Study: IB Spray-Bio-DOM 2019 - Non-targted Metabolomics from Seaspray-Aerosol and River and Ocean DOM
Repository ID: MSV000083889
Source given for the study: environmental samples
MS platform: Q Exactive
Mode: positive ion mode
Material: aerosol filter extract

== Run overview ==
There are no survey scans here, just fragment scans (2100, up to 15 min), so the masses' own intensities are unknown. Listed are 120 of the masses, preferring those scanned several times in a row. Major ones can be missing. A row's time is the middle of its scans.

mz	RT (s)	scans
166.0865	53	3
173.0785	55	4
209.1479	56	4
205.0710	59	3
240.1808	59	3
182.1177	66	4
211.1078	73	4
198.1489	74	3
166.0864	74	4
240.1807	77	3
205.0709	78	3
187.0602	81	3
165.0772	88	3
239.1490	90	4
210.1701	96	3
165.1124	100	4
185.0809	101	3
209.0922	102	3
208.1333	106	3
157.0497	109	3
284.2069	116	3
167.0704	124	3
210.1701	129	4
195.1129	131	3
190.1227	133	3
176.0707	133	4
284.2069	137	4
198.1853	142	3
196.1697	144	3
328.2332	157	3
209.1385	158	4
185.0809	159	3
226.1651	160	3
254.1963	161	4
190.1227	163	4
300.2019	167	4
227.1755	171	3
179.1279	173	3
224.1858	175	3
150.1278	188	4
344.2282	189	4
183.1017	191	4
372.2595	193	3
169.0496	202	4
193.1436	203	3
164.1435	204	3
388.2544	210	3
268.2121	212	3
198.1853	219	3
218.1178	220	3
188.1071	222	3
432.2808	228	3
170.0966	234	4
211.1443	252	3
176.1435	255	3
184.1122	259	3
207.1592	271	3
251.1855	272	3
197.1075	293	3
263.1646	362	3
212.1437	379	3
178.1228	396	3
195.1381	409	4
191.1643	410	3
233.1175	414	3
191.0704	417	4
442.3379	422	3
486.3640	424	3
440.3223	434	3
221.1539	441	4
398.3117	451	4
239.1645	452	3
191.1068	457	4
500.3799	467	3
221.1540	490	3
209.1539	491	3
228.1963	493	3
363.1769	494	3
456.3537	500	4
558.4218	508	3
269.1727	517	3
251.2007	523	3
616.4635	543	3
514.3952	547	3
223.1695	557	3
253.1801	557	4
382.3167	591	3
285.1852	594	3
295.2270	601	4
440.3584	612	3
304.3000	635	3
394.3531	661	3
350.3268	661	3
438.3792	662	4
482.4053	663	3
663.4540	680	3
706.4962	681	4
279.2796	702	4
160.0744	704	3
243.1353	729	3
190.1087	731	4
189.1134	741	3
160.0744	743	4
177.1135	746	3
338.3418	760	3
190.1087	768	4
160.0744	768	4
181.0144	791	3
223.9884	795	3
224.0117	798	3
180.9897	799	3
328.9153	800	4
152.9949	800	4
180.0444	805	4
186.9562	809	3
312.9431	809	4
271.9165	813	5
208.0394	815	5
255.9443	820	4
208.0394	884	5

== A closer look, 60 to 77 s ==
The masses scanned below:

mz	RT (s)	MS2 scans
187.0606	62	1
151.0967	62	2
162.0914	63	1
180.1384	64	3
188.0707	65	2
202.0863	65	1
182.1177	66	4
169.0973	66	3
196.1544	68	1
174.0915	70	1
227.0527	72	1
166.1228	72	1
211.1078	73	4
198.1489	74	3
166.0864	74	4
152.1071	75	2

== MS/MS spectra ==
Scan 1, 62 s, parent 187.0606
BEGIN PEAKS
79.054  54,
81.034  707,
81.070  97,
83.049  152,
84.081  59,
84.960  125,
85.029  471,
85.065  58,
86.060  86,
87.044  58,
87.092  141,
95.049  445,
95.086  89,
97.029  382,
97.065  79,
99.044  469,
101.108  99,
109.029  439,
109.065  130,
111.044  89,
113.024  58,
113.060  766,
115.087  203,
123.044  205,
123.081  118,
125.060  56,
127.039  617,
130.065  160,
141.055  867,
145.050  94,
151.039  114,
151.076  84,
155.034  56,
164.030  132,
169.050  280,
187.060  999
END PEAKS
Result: Ion formula C8H11O5+; adduct and structure open.
Peaks:
  187.060 precursor
  169.050 C8H9O4+
  155.034 C7H7O4+
  151.039 C8H7O3+
  145.050 C6H9O4+
  141.055 C7H9O3+
  127.039 C6H7O3+
  125.060 C7H9O2+
  123.044 C7H7O2+
  113.060 C6H9O2+
  113.024 C5H5O3+
  111.044 C6H7O2+
  109.065 C7H9O+
  109.029 C6H5O2+
  99.044 C5H7O2+
  97.065 C6H9O+
  97.029 C5H5O2+
  95.049 C6H7O+
  87.044 C4H7O2+
  85.065 C5H9O+
  85.029 C4H5O2+
  83.049 C5H7O+
  81.070 C6H9+
  81.034 C5H5O+
  79.054 C6H7+

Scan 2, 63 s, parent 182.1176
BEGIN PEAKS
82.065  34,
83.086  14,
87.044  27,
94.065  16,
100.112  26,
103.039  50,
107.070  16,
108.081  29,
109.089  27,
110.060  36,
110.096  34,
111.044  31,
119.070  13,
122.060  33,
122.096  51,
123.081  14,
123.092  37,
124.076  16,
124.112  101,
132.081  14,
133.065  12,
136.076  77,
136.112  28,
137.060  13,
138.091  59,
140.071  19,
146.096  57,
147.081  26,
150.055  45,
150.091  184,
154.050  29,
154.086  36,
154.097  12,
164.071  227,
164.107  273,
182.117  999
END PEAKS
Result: Ion formula C10H16NO2+; adduct and structure open.
Peaks:
  182.117 precursor
  164.107 C10H14NO+
  154.086 C8H12NO2+
  150.091 C9H12NO+
  147.081 C10H11O+
  146.096 C10H12N+
  140.071 C7H10NO2+
  138.091 C8H12NO+
  137.060 C8H9O2+
  136.112 C9H14N+
  136.076 C8H10NO+
  133.065 C9H9O+
  132.081 C9H10N+
  124.112 C8H14N+
  124.076 C7H10NO+
  123.081 C8H11O+
  122.096 C8H12N+
  122.060 C7H8NO+
  111.044 C6H7O2+
  110.096 C7H12N+
  110.060 C6H8NO+
  108.081 C7H10N+
  100.112 C6H14N+
  94.065 C6H8N+
  87.044 C4H7O2+
  83.086 C6H11+
  82.065 C5H8N+

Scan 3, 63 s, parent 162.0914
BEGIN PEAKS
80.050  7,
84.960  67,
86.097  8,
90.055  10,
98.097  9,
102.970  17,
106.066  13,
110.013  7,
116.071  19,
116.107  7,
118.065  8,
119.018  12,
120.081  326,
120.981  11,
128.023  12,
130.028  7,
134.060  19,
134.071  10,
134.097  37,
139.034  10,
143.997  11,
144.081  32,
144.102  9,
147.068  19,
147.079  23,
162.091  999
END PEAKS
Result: Ion formula C10H12NO+; adduct and structure open.
Peaks:
  162.091 precursor
  144.081 C10H10N+
  134.097 C9H12N+
  134.060 C8H8NO+
  120.081 C8H10N+

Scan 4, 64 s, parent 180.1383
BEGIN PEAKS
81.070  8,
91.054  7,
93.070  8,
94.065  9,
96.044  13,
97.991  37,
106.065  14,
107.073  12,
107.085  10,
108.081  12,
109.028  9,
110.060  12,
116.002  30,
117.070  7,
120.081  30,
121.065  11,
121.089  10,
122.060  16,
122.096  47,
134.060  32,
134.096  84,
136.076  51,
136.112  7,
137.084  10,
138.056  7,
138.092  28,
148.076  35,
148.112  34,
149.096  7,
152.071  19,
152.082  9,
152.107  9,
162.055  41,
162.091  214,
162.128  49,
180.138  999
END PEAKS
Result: Ion formula C11H18NO+; adduct and structure open.

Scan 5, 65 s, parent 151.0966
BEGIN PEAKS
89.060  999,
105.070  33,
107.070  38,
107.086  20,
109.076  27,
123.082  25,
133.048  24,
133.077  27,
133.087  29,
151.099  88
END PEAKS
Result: Likely Triethylene glycol, OCCOCCOCCO (C6H14O4, [M+H]+). Likely class: Organooxygen compounds.
Structure candidates for C6H14O4 [M+H]+, most likely first:
  Triethylene glycol, OCCOCCOCCO (0.79)
  none of these (0.21)
Peaks:
  89.060 C4H9O2+ (*CCOCCO)

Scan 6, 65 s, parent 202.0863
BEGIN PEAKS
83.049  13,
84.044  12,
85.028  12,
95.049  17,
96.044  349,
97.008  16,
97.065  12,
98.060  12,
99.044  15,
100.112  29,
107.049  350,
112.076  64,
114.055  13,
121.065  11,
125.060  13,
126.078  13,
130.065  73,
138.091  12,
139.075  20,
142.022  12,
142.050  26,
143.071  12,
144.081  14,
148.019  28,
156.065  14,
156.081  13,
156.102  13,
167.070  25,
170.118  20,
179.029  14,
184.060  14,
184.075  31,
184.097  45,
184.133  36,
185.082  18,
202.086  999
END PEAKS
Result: Ion formula C12H12NO2+; adduct and structure open.
Peaks:
  202.086 precursor
  184.075 C12H10NO+
  130.065 C9H8N+
  107.049 C7H7O+
  99.044 C5H7O2+
  96.044 C5H6NO+
  95.049 C6H7O+

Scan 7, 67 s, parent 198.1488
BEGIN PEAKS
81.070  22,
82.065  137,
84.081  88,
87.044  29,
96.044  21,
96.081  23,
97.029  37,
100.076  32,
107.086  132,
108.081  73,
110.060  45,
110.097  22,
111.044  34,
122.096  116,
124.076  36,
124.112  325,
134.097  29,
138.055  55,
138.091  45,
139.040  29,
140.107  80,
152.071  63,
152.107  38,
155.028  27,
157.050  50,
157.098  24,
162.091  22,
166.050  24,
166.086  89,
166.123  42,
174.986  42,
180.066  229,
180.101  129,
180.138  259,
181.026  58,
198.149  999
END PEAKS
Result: Ion formula probably C11H20NO2+.
Peaks:
  198.149 precursor
  180.138 C11H18NO+
  166.123 C10H16NO+
  152.107 C9H14NO+
  140.107 C8H14NO+
  138.091 C8H12NO+
  134.097 C9H12N+
  124.112 C8H14N+
  124.076 C7H10NO+
  122.096 C8H12N+
  111.044 C6H7O2+
  110.097 C7H12N+
  110.060 C6H8NO+
  108.081 C7H10N+
  107.086 C8H11+
  100.076 C5H10NO+
  97.029 C5H5O2+
  96.081 C6H10N+
  96.044 C5H6NO+
  87.044 C4H7O2+
  84.081 C5H10N+
  82.065 C5H8N+
  81.070 C6H9+

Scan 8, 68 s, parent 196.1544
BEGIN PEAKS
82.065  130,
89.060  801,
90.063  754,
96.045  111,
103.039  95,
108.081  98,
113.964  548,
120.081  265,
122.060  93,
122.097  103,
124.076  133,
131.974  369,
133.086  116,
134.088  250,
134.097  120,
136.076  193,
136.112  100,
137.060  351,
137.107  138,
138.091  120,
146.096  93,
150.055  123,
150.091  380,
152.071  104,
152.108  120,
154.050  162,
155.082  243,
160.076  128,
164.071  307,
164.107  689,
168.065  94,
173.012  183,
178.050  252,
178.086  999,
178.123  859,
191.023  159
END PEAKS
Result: Reads as inorganic or metal-containing ion. This scan alone may not settle the call.

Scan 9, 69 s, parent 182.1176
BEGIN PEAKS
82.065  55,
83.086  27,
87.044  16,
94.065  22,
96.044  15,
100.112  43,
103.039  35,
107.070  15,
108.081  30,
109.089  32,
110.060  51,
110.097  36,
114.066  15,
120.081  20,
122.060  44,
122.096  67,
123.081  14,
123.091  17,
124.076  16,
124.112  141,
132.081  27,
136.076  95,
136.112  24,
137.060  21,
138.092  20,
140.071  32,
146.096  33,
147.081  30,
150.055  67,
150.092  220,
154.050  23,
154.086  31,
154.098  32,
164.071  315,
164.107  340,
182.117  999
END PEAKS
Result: Ion formula C10H16NO2+; adduct and structure open.
Peaks:
  182.117 precursor
  164.107 C10H14NO+
  154.086 C8H12NO2+
  150.092 C9H12NO+
  147.081 C10H11O+
  146.096 C10H12N+
  140.071 C7H10NO2+
  138.092 C8H12NO+
  137.060 C8H9O2+
  136.112 C9H14N+
  136.076 C8H10NO+
  132.081 C9H10N+
  124.112 C8H14N+
  124.076 C7H10NO+
  123.081 C8H11O+
  122.096 C8H12N+
  122.060 C7H8NO+
  120.081 C8H10N+
  110.097 C7H12N+
  110.060 C6H8NO+
  108.081 C7H10N+
  100.112 C6H14N+
  96.044 C5H6NO+
  94.065 C6H8N+
  87.044 C4H7O2+
  83.086 C6H11+
  82.065 C5H8N+

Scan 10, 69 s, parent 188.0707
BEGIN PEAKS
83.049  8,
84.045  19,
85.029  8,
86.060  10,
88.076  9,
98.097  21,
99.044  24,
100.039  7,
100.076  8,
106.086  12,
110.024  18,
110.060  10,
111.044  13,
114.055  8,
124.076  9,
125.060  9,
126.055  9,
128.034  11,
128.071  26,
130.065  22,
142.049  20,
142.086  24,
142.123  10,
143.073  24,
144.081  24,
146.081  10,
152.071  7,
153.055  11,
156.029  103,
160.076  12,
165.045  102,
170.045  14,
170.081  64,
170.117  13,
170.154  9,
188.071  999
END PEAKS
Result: Ion formula probably C11H10NO2+.

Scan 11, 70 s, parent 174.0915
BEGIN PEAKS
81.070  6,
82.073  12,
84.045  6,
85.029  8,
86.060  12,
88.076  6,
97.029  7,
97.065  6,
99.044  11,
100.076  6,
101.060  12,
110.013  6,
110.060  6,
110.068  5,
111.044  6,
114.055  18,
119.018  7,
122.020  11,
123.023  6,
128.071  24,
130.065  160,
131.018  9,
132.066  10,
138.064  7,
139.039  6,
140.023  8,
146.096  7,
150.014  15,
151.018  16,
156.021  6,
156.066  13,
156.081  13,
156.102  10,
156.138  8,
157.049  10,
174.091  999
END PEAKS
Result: Ion formula probably C11H12NO+.
Peaks:
  174.091 precursor
  156.081 C11H10N+
  146.096 C10H12N+
  130.065 C9H8N+
  86.060 C4H8NO+

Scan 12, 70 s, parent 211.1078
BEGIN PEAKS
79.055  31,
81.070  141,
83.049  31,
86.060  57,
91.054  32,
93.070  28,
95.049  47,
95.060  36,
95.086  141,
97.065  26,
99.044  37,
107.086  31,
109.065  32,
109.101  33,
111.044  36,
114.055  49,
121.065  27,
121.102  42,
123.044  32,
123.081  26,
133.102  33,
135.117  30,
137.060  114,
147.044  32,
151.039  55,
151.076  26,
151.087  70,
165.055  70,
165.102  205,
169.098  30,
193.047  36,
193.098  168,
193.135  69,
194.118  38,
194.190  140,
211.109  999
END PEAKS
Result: Ion formula C10H15N2O3+; adduct and structure open.
Peaks:
  211.109 precursor
  193.098 C10H13N2O2+
  169.098 C8H13N2O2+
  165.102 C9H13N2O+
  165.055 C9H9O3+
  151.087 C8H11N2O+
  151.076 C9H11O2+
  151.039 C8H7O3+
  147.044 C9H7O2+
  137.060 C8H9O2+
  123.081 C8H11O+
  123.044 C7H7O2+
  121.065 C8H9O+
  114.055 C5H8NO2+
  111.044 C6H7O2+
  109.101 C8H13+
  109.065 C7H9O+
  107.086 C8H11+
  99.044 C5H7O2+
  97.065 C6H9O+
  95.086 C7H11+
  95.060 C5H7N2+
  95.049 C6H7O+
  93.070 C7H9+
  91.054 C7H7+
  86.060 C4H8NO+
  83.049 C5H7O+
  81.070 C6H9+
  79.055 C6H7+

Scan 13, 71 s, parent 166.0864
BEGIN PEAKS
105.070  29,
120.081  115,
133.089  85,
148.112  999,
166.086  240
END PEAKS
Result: Ion formula C9H12NO2+; adduct and structure open. Much of the strong signal is not assigned to this ion.

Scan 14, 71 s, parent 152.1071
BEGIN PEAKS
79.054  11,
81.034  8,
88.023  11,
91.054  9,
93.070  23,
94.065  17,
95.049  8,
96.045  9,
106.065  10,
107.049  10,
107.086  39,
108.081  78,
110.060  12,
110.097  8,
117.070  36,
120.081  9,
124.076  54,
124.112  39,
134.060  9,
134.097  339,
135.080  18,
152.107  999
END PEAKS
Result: Ion formula C9H14NO+; adduct and structure open.
Peaks:
  152.107 precursor
  135.080 C9H11O+
  134.097 C9H12N+
  124.112 C8H14N+
  124.076 C7H10NO+
  117.070 C9H9+
  108.081 C7H10N+
  107.086 C8H11+
  94.065 C6H8N+
  93.070 C7H9+

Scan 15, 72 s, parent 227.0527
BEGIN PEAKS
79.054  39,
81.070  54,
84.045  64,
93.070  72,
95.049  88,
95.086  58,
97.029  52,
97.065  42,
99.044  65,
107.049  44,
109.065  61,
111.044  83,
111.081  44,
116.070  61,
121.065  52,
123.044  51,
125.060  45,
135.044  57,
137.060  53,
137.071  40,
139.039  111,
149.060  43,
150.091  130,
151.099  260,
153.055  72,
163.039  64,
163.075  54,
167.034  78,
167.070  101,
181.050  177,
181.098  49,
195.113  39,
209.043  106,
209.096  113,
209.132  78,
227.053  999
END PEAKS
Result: Ion formula probably C8H12NaO6+.

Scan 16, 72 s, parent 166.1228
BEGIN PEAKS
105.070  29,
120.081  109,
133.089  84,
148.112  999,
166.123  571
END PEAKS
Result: Ion formula C10H16NO+; adduct and structure open.
Peaks:
  166.123 precursor
  148.112 C10H14N+
  120.081 C8H10N+

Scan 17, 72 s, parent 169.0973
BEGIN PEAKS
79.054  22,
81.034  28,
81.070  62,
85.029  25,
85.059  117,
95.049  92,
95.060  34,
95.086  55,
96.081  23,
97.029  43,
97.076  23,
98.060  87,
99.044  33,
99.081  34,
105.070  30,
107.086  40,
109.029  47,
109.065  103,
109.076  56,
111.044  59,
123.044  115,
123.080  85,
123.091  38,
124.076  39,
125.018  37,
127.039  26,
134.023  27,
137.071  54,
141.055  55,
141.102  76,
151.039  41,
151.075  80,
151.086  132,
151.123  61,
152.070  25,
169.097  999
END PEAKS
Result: Ion formula C8H13N2O2+; adduct and structure open.
Peaks:
  169.097 precursor
  152.070 C8H10NO2+
  151.086 C8H11N2O+
  141.102 C7H13N2O+
  137.071 C7H9N2O+
  124.076 C7H10NO+
  123.091 C7H11N2+
  123.044 C7H7O2+
  111.044 C6H7O2+
  109.076 C6H9N2+
  109.065 C7H9O+
  109.029 C6H5O2+
  99.081 C6H11O+
  99.044 C5H7O2+
  98.060 C5H8NO+
  97.076 C5H9N2+
  97.029 C5H5O2+
  96.081 C6H10N+
  95.086 C7H11+
  95.060 C5H7N2+
  95.049 C6H7O+
  85.029 C4H5O2+
  81.070 C6H9+
  81.034 C5H5O+
  79.054 C6H7+

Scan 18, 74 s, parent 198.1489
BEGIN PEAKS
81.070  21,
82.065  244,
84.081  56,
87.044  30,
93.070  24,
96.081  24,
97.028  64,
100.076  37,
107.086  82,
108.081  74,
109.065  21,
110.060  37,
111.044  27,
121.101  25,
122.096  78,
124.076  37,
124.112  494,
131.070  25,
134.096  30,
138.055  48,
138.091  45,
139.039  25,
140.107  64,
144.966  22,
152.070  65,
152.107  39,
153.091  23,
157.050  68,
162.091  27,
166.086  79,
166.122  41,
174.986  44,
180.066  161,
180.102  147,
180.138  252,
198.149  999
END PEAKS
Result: Ion formula probably C11H20NO2+.
Peaks:
  198.149 precursor
  180.138 C11H18NO+
  166.122 C10H16NO+
  153.091 C9H13O2+
  152.107 C9H14NO+
  140.107 C8H14NO+
  138.091 C8H12NO+
  134.096 C9H12N+
  124.112 C8H14N+
  124.076 C7H10NO+
  122.096 C8H12N+
  111.044 C6H7O2+
  110.060 C6H8NO+
  109.065 C7H9O+
  108.081 C7H10N+
  107.086 C8H11+
  100.076 C5H10NO+
  97.028 C5H5O2+
  96.081 C6H10N+
  93.070 C7H9+
  87.044 C4H7O2+
  84.081 C5H10N+
  82.065 C5H8N+
  81.070 C6H9+

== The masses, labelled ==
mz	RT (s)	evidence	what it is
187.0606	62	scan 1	C8H11O5+
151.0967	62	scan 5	likely Triethylene glycol, C6H14O4 [M+H]+, usually a lab contaminant
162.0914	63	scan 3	C10H12NO+
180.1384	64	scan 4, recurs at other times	probably C11H18NO+ (perhaps background, or a peak's tail)
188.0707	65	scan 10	tentatively C11H10NO2+
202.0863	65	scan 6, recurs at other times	C12H12NO2+ (perhaps background, or a peak's tail)
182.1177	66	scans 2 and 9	C10H16NO2+
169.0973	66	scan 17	C8H13N2O2+
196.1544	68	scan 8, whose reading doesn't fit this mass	unassigned
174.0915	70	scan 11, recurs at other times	tentatively C11H12NO+ (perhaps background, or a peak's tail)
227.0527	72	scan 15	tentatively C8H12NaO6+
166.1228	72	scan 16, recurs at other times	C10H16NO+ (perhaps background, or a peak's tail)
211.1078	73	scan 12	C10H15N2O3+
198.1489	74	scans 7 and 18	tentatively C11H20NO2+
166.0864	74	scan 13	probably C9H12NO2+ (the spectrum may be mixed)
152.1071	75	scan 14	C9H14NO+